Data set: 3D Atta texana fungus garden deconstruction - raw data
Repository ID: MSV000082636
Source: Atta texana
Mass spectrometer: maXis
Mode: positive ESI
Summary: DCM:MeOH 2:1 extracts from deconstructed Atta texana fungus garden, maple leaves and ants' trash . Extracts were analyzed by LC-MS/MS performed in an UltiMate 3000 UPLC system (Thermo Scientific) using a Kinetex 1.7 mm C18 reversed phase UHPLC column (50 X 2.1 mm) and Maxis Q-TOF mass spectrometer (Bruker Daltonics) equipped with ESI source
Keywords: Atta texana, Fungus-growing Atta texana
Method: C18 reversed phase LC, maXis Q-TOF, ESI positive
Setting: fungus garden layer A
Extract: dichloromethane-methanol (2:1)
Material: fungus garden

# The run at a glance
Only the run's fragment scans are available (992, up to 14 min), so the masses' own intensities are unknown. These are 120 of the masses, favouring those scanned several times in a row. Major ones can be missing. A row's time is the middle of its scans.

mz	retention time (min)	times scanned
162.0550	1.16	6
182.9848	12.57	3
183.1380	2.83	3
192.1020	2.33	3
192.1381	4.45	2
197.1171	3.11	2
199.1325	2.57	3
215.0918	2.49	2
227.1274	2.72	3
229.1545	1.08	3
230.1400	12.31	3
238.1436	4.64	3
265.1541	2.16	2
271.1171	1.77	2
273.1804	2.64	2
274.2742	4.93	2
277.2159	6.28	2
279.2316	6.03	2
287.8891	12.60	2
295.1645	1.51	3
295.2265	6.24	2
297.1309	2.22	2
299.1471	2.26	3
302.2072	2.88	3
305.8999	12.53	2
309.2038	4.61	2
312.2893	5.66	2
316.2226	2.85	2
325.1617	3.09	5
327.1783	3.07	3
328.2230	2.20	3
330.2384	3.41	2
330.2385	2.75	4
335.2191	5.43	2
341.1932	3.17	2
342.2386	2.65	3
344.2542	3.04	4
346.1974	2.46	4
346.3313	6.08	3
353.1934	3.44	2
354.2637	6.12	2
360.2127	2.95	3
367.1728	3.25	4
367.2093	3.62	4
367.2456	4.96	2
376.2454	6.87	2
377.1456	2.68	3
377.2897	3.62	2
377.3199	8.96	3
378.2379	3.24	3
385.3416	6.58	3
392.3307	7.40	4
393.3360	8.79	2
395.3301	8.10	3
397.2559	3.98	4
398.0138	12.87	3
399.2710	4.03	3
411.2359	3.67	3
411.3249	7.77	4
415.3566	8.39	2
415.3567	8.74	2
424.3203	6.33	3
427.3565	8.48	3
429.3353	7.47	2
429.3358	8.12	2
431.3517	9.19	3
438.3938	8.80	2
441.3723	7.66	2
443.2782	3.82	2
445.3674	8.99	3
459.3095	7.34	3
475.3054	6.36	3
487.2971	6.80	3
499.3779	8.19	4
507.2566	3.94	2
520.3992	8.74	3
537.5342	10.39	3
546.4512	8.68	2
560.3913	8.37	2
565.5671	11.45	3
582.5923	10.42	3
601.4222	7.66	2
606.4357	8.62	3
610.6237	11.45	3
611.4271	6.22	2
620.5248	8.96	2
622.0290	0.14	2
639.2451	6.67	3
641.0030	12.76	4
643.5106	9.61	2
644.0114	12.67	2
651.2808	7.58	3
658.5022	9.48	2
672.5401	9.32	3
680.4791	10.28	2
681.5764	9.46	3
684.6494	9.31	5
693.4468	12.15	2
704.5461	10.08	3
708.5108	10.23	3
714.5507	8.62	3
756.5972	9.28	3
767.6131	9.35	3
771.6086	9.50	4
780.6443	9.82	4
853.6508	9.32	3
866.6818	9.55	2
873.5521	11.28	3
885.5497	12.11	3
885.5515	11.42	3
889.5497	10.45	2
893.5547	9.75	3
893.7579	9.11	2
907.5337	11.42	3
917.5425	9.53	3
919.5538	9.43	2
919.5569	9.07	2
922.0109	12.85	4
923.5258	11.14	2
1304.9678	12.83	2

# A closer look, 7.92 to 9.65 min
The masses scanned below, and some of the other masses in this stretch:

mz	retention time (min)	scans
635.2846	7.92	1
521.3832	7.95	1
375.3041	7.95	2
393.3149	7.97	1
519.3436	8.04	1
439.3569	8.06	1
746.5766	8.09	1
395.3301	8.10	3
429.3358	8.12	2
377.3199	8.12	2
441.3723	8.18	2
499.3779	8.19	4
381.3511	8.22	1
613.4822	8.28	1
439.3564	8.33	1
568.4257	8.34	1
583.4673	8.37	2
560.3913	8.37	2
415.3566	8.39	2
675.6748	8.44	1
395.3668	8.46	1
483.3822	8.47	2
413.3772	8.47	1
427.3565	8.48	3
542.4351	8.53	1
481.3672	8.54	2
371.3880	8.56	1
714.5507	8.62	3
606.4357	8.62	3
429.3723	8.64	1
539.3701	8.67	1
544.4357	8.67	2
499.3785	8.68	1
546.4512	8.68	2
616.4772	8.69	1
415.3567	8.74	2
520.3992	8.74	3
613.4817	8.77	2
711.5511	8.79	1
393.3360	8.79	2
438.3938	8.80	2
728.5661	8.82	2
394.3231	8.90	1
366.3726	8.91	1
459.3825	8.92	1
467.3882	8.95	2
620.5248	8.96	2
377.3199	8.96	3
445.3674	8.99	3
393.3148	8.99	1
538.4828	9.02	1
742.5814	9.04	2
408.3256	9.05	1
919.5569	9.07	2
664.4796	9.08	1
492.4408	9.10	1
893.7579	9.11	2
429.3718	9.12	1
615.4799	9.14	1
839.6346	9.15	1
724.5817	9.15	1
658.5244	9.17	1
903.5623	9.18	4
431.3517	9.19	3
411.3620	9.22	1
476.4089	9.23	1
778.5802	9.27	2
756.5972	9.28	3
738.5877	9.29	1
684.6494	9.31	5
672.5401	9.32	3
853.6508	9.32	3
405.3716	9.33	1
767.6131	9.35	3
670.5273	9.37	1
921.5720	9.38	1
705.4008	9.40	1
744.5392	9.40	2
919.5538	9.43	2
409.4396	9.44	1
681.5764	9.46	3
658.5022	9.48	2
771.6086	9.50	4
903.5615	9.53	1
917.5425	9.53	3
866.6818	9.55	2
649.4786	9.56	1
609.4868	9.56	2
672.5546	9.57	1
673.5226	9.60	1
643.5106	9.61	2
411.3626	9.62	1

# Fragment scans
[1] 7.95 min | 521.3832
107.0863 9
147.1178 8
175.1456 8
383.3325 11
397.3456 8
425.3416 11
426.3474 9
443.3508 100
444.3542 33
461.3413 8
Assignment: Ion formula C31H53O6+; adduct and structure open.
Peak formulas, by exact mass:
m/z 107.0863 C8H11+
m/z 383.3325 C27H43O+ loss of C4H10O5
m/z 397.3456 C28H45O+ loss of C3H8O5
m/z 425.3416 C29H45O2+
m/z 443.3508 C29H47O3+ loss of C2H6O3

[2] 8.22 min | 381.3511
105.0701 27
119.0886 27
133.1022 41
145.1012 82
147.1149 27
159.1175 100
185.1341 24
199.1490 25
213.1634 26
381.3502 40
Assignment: Ion formula C28H45+; adduct and structure open.
Peak formulas, by exact mass:
m/z 105.0701 C8H9+
m/z 145.1012 C11H13+
m/z 159.1175 C12H15+
m/z 199.1490 C15H19+ loss of C13H26
m/z 213.1634 C16H21+ loss of C12H24
m/z 381.3502 C28H45+ precursor

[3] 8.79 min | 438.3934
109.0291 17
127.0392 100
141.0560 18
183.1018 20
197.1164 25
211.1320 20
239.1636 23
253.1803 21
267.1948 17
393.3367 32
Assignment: Best ion formula, uncertain: C27H52NO3+. A better scan would help confirm this.
Peak formulas, by exact mass:
m/z 109.0291 C6H5O2+
m/z 127.0392 C6H7O3+
m/z 183.1018 C10H15O3+
m/z 197.1164 C11H17O3+
m/z 211.1320 C12H19O3+
m/z 239.1636 C14H23O3+ loss of C13H29N
m/z 253.1803 C15H25O3+ loss of C12H27N
m/z 267.1948 C16H27O3+ loss of C11H25N
m/z 393.3367 C25H45O3+ loss of C2H7N

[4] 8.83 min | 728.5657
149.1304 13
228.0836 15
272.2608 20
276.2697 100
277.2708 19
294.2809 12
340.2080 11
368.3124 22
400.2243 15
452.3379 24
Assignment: Likely the lipid HexCer 35:2;O3 (C41H77NO9, [M+H]+).
Peak formulas, by exact mass:
m/z 276.2697 C19H34N+
m/z 400.2243 C24H32O5+•
m/z 452.3379 C26H46NO5+

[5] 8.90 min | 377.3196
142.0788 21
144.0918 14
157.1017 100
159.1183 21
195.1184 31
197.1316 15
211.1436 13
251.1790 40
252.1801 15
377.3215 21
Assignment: Best ion formula, uncertain: C28H41+.
Peak formulas, by exact mass:
m/z 157.1017 C12H13+
m/z 197.1316 C15H17+ loss of C13H24
m/z 251.1790 C19H23+ loss of C9H18
m/z 377.3215 C28H41+ precursor

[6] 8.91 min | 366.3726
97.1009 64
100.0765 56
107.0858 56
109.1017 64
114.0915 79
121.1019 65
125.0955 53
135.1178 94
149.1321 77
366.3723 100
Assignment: Ion formula C24H48NO+; adduct and structure open. Class: Fatty Acyls.
Peak formulas, by exact mass:
m/z 97.1009 C7H13+
m/z 100.0765 C5H10NO+
m/z 107.0858 C8H11+
m/z 109.1017 C8H13+
m/z 114.0915 C6H12NO+
m/z 121.1019 C9H13+
m/z 125.0955 C8H13O+
m/z 149.1321 C11H17+
m/z 366.3723 C24H48NO+ precursor

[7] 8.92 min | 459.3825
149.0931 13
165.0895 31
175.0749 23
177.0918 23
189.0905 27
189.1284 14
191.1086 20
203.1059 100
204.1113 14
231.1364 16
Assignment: Best ion formula, uncertain: C30H51O3+.
Peak formulas, by exact mass:
m/z 175.0749 C11H11O2+
m/z 177.0918 C11H13O2+
m/z 189.0905 C12H13O2+
m/z 189.1284 C13H17O+
m/z 203.1059 C13H15O2+

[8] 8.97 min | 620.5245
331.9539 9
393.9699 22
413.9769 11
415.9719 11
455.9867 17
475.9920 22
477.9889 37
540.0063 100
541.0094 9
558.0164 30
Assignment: Best ion formula, uncertain: C38H70NO5+. Much of the strong signal is not assigned to this ion.

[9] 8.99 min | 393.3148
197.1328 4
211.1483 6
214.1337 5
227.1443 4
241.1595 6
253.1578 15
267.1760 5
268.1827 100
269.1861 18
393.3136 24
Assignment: Best ion formula, uncertain: C28H41O+. A better scan would help confirm this.
Possible structures for C28H40O [M+H]+ (probability):
0.34 Ergosta-4,6,8(14),22-tetraen-3-one, CC(C)C(C)C=CC(C)C1CCC2=C3C=CC4=CC(=O)CCC4(C)C3CCC21C
0.05 C=C1C(=CC=C2CCCC3(C)C2CCC3C(C)C=CC=CC=O)CC(C)CC1C
0.61 none of these
Peak formulas, by exact mass:
m/z 197.1328 C15H17+ loss of C13H24O
m/z 211.1483 C16H19+ loss of C12H22O
m/z 241.1595 C17H21O+ loss of C11H20
m/z 253.1578 C18H21O+ loss of C10H20
m/z 268.1827 C19H24O+•
m/z 393.3136 C28H41O+ precursor

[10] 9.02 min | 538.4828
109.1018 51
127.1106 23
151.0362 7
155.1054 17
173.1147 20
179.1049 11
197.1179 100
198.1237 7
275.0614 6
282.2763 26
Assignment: Best ion formula, uncertain: C33H64NO4+.
Peak formulas, by exact mass:
m/z 109.1018 C8H13+
m/z 197.1179 C11H17O3+

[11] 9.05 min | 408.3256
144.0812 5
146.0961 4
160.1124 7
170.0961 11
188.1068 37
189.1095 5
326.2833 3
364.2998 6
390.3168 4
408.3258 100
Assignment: Best ion formula, uncertain: C28H42NO+. A better scan would help confirm this.
Peak formulas, by exact mass:
m/z 144.0812 C10H10N+
m/z 146.0961 C10H12N+
m/z 160.1124 C11H14N+
m/z 170.0961 C12H12N+
m/z 188.1068 C12H14NO+
m/z 326.2833 C23H36N+ loss of C5H6O
m/z 364.2998 C26H38N+ loss of C2H4O
m/z 390.3168 C28H40N+ loss of H2O
m/z 408.3258 C28H42NO+ precursor

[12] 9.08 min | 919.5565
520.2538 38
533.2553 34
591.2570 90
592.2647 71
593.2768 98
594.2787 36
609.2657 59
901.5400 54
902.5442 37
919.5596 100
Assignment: Ion C55H75N4O8+, likely [M+H]+ of C55H74N4O8; structure open.
Peak formulas, by exact mass:
m/z 520.2538 C25H36N4O8+•
m/z 591.2570 C32H37N3O8+•
m/z 592.2647 C32H38N3O8+
m/z 593.2768 C35H37N4O5+
m/z 919.5596 C55H75N4O8+ precursor

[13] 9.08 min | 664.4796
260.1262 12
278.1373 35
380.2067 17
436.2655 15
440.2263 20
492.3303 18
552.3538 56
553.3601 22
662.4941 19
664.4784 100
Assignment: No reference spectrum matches. Formula candidates: C38H66NO8+, score 0.20.

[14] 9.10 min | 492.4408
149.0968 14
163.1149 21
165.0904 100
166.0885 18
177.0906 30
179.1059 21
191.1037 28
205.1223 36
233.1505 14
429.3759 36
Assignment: Best ion formula, uncertain: C31H58NO3+.
Possible structures for C31H54O3 [M+NH4]+ (probability):
0.14 CCOCc1c(O)c(C)c(C)c2c1CCC(C)(CCCC(C)CCCC(C)CCCC(C)C)O2
0.06 COCOc1c(C)c(C)c2c(c1C)CCC(C)(CCCC(C)CCCC(C)CCCC(C)C)O2
0.80 none of these
Peak formulas, by exact mass:
m/z 149.0968 C10H13O+
m/z 165.0904 C10H13O2+
m/z 177.0906 C11H13O2+
m/z 179.1059 C11H15O2+
m/z 205.1223 C13H17O2+

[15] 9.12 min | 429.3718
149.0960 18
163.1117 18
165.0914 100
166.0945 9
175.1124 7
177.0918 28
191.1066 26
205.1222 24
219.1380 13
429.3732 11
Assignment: Ion C29H49O2+, likely [M+H]+ of C29H48O2; structure open.
Peak formulas, by exact mass:
m/z 149.0960 C10H13O+
m/z 163.1117 C11H15O+
m/z 165.0914 C10H13O2+
m/z 175.1124 C12H15O+
m/z 177.0918 C11H13O2+
m/z 191.1066 C12H15O2+
m/z 205.1222 C13H17O2+
m/z 219.1380 C14H19O2+
m/z 429.3732 C29H49O2+ precursor

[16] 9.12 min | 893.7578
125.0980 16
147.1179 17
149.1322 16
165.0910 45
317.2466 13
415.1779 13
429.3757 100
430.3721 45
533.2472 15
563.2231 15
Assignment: Best ion formula, uncertain: C58H101O6+.

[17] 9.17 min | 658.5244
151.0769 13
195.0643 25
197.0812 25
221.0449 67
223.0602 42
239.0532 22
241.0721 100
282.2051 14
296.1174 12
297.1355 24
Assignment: Best ion formula, uncertain: C37H72NO8+.

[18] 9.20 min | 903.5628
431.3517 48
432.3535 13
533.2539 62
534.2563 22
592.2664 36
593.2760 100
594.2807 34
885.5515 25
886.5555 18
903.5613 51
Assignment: Best ion formula, uncertain: C55H75N4O7+.
Peak formulas, by exact mass:
m/z 431.3517 C28H47O3+
m/z 592.2664 C37H38NO6+
m/z 593.2760 C35H37N4O5+
m/z 885.5515 C55H73N4O6+ loss of H2O
m/z 903.5613 C55H75N4O7+ precursor

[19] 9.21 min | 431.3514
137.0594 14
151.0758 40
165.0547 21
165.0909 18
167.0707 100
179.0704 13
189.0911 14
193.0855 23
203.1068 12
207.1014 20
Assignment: Ion C28H47O3+, likely [M+H]+ of C28H46O3; structure open.
Possible structures for C28H46O3 [M+H]+ (probability):
0.11 CC1=C(C)C2=C(CCC(C)(CCCC(C)CCCC(C)CCCC(C)C)O2)C(=O)C1=O
0.06 CC(=CCC1=C(O)C(C)=C(C)C(=O)C1=O)CCCC(C)CCCC(C)CCCC(C)C
0.05 Cc1c(O)cc2c(c1C)OC(C)(CCCC(C)CCCC(C)CCCC(C)C)CC2=O
0.03 Cc1c(O)cc2c(c1C=O)OC(C)(CCCC(C)CCCC(C)CCCC(C)C)CC2
0.75 none of these
Peak formulas, by exact mass:
m/z 137.0594 C8H9O2+
m/z 151.0758 C9H11O2+
m/z 165.0547 C9H9O3+
m/z 165.0909 C10H13O2+
m/z 167.0707 C9H11O3+
m/z 179.0704 C10H11O3+
m/z 189.0911 C12H13O2+
m/z 193.0855 C11H13O3+
m/z 203.1068 C13H15O2+
m/z 207.1014 C12H15O3+

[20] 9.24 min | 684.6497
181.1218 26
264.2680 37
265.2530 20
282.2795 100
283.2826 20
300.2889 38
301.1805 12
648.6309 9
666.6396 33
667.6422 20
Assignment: A weak lead: Cer 42:0;O4, C42H85NO5, [M+H]+.
Peak formulas, by exact mass:
m/z 181.1218 C11H17O2+
m/z 264.2680 C18H34N+
m/z 265.2530 C18H33O+
m/z 282.2795 C18H36NO+
m/z 300.2889 C18H38NO2+
m/z 648.6309 C42H82NO3+ loss of 2 H2O
m/z 666.6396 C42H84NO4+ loss of H2O

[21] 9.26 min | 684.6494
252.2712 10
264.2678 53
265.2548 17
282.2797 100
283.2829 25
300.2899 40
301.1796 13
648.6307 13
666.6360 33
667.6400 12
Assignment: A weak lead: Cer 42:0;O4, C42H85NO5, [M+H]+. A better scan would help confirm this.
Peak formulas, by exact mass:
m/z 264.2678 C18H34N+
m/z 282.2797 C18H36NO+
m/z 300.2899 C18H38NO2+
m/z 648.6307 C42H82NO3+ loss of 2 H2O
m/z 666.6360 C42H84NO4+ loss of H2O

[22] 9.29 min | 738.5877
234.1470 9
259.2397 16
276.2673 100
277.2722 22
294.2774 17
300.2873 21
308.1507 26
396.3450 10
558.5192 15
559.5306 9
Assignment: Ion formula C43H80NO8+; adduct and structure open. Class: Sphingolipids.
Peak formulas, by exact mass:
m/z 276.2673 C19H34N+
m/z 308.1507 C16H22NO5+
m/z 559.5306 C34H71O5+ loss of C9H9NO3

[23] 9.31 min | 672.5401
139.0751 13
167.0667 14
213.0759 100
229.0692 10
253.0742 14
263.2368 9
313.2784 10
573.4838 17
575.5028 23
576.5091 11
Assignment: Best ion formula, uncertain: C38H74NO8+. A better scan would help confirm this.
Peak formulas, by exact mass:
m/z 139.0751 C8H11O2+
m/z 213.0759 C10H13O5+
m/z 263.2368 C18H31O+
m/z 575.5028 C37H67O4+
m/z 576.5091 C37H68O4+•

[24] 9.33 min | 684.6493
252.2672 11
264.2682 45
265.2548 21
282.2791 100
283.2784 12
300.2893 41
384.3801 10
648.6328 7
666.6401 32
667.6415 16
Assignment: A weak lead: Cer 42:0;O4, C42H85NO5, [M+H]+.
Peak formulas, by exact mass:
m/z 264.2682 C18H34N+
m/z 282.2791 C18H36NO+
m/z 300.2893 C18H38NO2+
m/z 666.6401 C42H84NO4+ loss of H2O

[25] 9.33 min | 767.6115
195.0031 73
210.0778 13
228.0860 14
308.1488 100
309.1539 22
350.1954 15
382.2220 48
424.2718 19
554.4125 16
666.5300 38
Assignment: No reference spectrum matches. No confident formula.

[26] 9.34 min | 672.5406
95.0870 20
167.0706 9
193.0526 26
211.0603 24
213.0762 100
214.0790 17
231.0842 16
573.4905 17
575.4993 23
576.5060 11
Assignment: Best ion formula, uncertain: C38H74NO8+.
Peak formulas, by exact mass:
m/z 167.0706 C9H11O3+
m/z 211.0603 C10H11O5+
m/z 213.0762 C10H13O5+
m/z 573.4905 C37H65O4+

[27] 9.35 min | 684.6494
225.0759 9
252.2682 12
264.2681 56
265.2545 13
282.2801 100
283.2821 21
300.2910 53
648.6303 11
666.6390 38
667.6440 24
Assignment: A weak lead: Cer 42:0;O4, C42H85NO5, [M+H]+.
Peak formulas, by exact mass:
m/z 252.2682 C17H34N+
m/z 264.2681 C18H34N+
m/z 282.2801 C18H36NO+
m/z 300.2910 C18H38NO2+
m/z 648.6303 C42H82NO3+ loss of 2 H2O
m/z 666.6390 C42H84NO4+ loss of H2O

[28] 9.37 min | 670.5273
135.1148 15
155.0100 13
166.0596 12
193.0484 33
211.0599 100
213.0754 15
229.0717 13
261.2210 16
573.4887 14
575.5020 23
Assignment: Ion C38H72NO8+, likely [M+NH4]+ of C38H68O8; structure open. A better scan would help confirm this.
Possible structures for C38H68O8 [M+NH4]+ (probability):
0.15 CCCCCCCCCCCCC(O)C1CCC(C(O)CCCC2OC(C)(C)OC2CCCCCC(O)CC2=CC(C)OC2=O)O1
0.09 CCCCCCCCCCCCC(O)C1CCC(C(O)CCC2CC(CCCCCC(O)CC3=CC(C)OC3=O)OC(C)(C)O2)O1
0.07 CCCCCCCCCCCCC1OC(C)(C)OC1CCC(O)C1CCC(CC(O)CCCCCC(O)CC2=CC(C)OC2=O)O1
0.04 CCCCCCCCCCCCC(O)C1CCC(C(O)CCC(O)C2CCC(CCCCCCC(O)CC3=CC(C)OC3=O)O2)O1
0.65 none of these
Peak formulas, by exact mass:
m/z 211.0599 C10H11O5+
m/z 213.0754 C10H13O5+
m/z 229.0717 C10H13O6+
m/z 261.2210 C18H29O+
m/z 573.4887 C37H65O4+
m/z 575.5020 C37H67O4+ loss of CH5NO4

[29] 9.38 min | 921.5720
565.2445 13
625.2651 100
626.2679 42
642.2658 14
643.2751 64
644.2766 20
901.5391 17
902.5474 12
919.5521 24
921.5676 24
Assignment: Best ion formula, uncertain: C55H77N4O8+. This ion alone may not settle the call.
Peak formulas, by exact mass:
m/z 565.2445 C33H33N4O5+
m/z 625.2651 C35H37N4O7+
m/z 642.2658 C35H38N4O8+•
m/z 643.2751 C35H39N4O8+
m/z 921.5676 C55H77N4O8+ precursor

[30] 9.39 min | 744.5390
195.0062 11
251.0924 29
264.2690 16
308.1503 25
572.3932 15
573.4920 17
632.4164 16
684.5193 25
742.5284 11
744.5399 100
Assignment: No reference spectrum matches. Formula candidates: C44H74NO8+, score 0.69. If right, neutral C44H73NO8, [M+H]+. Under C44H74NO8+: assigned product ions: 684.5193 C42H70NO6+, 632.4164 C36H58NO8+, 572.3932 C34H54NO6+, 308.1503 C16H22NO5+, 264.2690 C18H34N+, 251.0924 C13H15O5+. Precursor loses C2H4O2 to 684.5193.

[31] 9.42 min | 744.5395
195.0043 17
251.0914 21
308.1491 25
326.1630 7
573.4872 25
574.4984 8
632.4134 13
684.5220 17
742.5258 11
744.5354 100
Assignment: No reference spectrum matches. No confident formula. Precursor loses C2H4O2 to 684.5220.

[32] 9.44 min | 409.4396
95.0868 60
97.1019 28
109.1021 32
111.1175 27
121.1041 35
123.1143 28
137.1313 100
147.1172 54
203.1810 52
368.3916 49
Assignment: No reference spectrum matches. No confident formula. By mass alone: 147.1172 C11H15+, 111.1175 C8H15+, 97.1019 C7H13+.

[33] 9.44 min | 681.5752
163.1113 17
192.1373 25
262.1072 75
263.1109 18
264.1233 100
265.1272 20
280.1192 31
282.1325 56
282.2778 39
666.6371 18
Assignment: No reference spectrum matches. No confident formula.

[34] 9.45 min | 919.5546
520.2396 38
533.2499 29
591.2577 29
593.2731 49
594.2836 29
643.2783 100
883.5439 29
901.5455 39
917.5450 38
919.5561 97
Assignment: Ion C55H75N4O8+, likely [M+H]+ of C55H74N4O8; structure open. A better scan would help confirm this.
Peak formulas, by exact mass:
m/z 533.2499 C30H35N3O6+•
m/z 643.2783 C35H39N4O8+
m/z 901.5455 C55H73N4O7+ loss of H2O
m/z 919.5561 C55H75N4O8+ precursor

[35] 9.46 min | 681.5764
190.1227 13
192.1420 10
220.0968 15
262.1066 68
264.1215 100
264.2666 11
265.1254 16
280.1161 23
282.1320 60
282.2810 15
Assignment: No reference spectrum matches. No confident formula.

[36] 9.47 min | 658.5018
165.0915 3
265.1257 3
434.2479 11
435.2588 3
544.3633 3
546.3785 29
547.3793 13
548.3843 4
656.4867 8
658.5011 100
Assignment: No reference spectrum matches. No confident formula. By mass alone: 165.0915 C10H13O2+.

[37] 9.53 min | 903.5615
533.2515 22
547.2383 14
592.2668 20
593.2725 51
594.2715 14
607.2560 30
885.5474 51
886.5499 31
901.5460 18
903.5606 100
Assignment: Best ion formula, uncertain: C55H75N4O7+. A better scan would help confirm this.

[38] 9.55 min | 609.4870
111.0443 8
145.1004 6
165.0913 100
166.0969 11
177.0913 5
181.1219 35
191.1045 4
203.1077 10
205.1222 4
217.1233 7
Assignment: Best ion formula, uncertain: C40H65O4+.
Peak formulas, by exact mass:
m/z 111.0443 C6H7O2+
m/z 145.1004 C11H13+
m/z 165.0913 C10H13O2+
m/z 177.0913 C11H13O2+
m/z 181.1219 C11H17O2+
m/z 205.1222 C13H17O2+
m/z 217.1233 C14H17O2+

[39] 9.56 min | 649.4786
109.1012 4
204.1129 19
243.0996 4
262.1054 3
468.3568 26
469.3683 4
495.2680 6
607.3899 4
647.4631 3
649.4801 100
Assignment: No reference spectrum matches. No confident formula. By mass alone: 109.1012 C8H13+.

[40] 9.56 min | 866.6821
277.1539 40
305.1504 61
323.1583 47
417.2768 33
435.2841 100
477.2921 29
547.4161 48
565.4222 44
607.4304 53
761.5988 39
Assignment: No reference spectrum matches. No confident formula.

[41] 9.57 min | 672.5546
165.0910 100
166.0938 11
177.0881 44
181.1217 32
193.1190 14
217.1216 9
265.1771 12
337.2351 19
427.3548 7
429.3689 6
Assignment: Best ion formula, uncertain: C42H74NO5+. A better scan would help confirm this.
Peak formulas, by exact mass:
m/z 165.0910 C10H13O2+
m/z 181.1217 C11H17O2+
m/z 217.1216 C14H17O2+
m/z 427.3548 C29H47O2+

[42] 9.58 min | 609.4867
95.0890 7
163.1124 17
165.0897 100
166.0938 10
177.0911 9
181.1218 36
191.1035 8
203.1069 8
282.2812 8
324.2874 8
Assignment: Best ion formula, uncertain: C40H65O4+.

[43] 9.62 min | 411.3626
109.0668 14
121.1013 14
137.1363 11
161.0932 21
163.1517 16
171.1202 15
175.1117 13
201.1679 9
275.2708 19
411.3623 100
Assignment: Best ion formula, uncertain: C29H47O+.

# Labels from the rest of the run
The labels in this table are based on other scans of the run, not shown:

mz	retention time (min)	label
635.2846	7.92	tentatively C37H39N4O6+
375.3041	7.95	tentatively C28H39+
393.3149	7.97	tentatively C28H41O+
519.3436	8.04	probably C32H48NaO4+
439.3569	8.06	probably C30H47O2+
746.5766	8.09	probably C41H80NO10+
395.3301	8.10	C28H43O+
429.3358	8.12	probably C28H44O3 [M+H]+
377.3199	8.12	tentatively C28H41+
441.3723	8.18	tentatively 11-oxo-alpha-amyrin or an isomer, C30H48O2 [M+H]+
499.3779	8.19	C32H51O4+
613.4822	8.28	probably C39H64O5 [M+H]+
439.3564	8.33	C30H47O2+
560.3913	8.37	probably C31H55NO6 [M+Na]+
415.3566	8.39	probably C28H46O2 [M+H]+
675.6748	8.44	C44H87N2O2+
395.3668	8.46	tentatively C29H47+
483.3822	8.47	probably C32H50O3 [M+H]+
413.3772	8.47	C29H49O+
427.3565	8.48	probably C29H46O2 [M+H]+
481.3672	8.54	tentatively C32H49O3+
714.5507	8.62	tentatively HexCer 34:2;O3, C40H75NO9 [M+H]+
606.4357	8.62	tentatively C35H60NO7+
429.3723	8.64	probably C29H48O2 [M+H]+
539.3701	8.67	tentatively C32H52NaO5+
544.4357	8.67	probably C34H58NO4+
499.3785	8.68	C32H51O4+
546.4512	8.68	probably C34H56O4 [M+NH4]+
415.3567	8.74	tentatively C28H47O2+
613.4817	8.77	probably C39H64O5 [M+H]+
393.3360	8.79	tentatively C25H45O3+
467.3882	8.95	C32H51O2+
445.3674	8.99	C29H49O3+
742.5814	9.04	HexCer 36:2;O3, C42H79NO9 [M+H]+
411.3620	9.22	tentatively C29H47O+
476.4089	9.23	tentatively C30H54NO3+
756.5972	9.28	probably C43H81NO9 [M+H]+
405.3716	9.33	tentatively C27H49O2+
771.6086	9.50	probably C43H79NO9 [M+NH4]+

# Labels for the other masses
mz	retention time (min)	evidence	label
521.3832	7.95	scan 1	C31H53O6+
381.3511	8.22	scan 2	C28H45+
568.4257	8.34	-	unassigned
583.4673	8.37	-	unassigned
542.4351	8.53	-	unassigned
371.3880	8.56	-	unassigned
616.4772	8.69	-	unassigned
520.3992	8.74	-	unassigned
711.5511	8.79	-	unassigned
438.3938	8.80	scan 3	tentatively C27H52NO3+
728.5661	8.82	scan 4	likely HexCer 35:2;O3, C41H77NO9 [M+H]+
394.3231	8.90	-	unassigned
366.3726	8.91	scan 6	C24H48NO+
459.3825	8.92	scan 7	tentatively C30H51O3+
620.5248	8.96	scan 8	tentatively C38H70NO5+ (the spectrum may be mixed)
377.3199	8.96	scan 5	tentatively C28H41+
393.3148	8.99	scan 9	tentatively C28H41O+
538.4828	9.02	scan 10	tentatively C33H64NO4+
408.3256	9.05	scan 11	tentatively C28H42NO+
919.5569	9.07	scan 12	probably C55H74N4O8 [M+H]+
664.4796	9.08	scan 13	unassigned
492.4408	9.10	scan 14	tentatively C31H58NO3+
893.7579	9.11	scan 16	tentatively C58H101O6+
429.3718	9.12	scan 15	probably C29H48O2 [M+H]+
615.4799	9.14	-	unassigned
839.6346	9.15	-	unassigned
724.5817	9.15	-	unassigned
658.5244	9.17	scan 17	tentatively C37H72NO8+
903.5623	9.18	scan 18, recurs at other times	tentatively C55H75N4O7+ (perhaps background, or a peak's tail)
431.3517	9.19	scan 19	probably C28H46O3 [M+H]+
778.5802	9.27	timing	probably [M+Na]+ of the molecule that gives 756.5972 (C43H81NO9)
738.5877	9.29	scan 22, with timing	probably [M+H-H2O]+ of the molecule that gives 756.5972 (C43H81NO9)
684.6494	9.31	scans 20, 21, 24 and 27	tentatively Cer 42:0;O4, C42H85NO5 [M+H]+
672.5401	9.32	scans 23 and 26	tentatively C38H74NO8+
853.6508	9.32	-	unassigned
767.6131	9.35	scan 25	unassigned
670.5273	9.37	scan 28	probably C38H68O8 [M+NH4]+
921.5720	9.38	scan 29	tentatively C55H77N4O8+
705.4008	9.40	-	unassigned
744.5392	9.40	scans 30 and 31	unassigned
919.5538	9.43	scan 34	probably C55H74N4O8 [M+H]+
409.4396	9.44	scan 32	unassigned
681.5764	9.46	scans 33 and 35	unassigned
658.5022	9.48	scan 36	unassigned
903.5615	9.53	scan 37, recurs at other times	tentatively C55H75N4O7+ (perhaps background, or a peak's tail)
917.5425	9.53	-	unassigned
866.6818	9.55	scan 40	unassigned
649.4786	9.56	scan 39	unassigned
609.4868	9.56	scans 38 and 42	tentatively C40H65O4+
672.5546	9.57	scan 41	tentatively C42H74NO5+
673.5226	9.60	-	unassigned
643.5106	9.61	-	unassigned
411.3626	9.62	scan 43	tentatively C29H47O+

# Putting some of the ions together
- At 9.28 min, 3 masses probably come from one molecule, C43H81NO9: 756.5972 [M+H]+, 778.5802 [M+Na]+ and 738.5877 [M+H-H2O]+.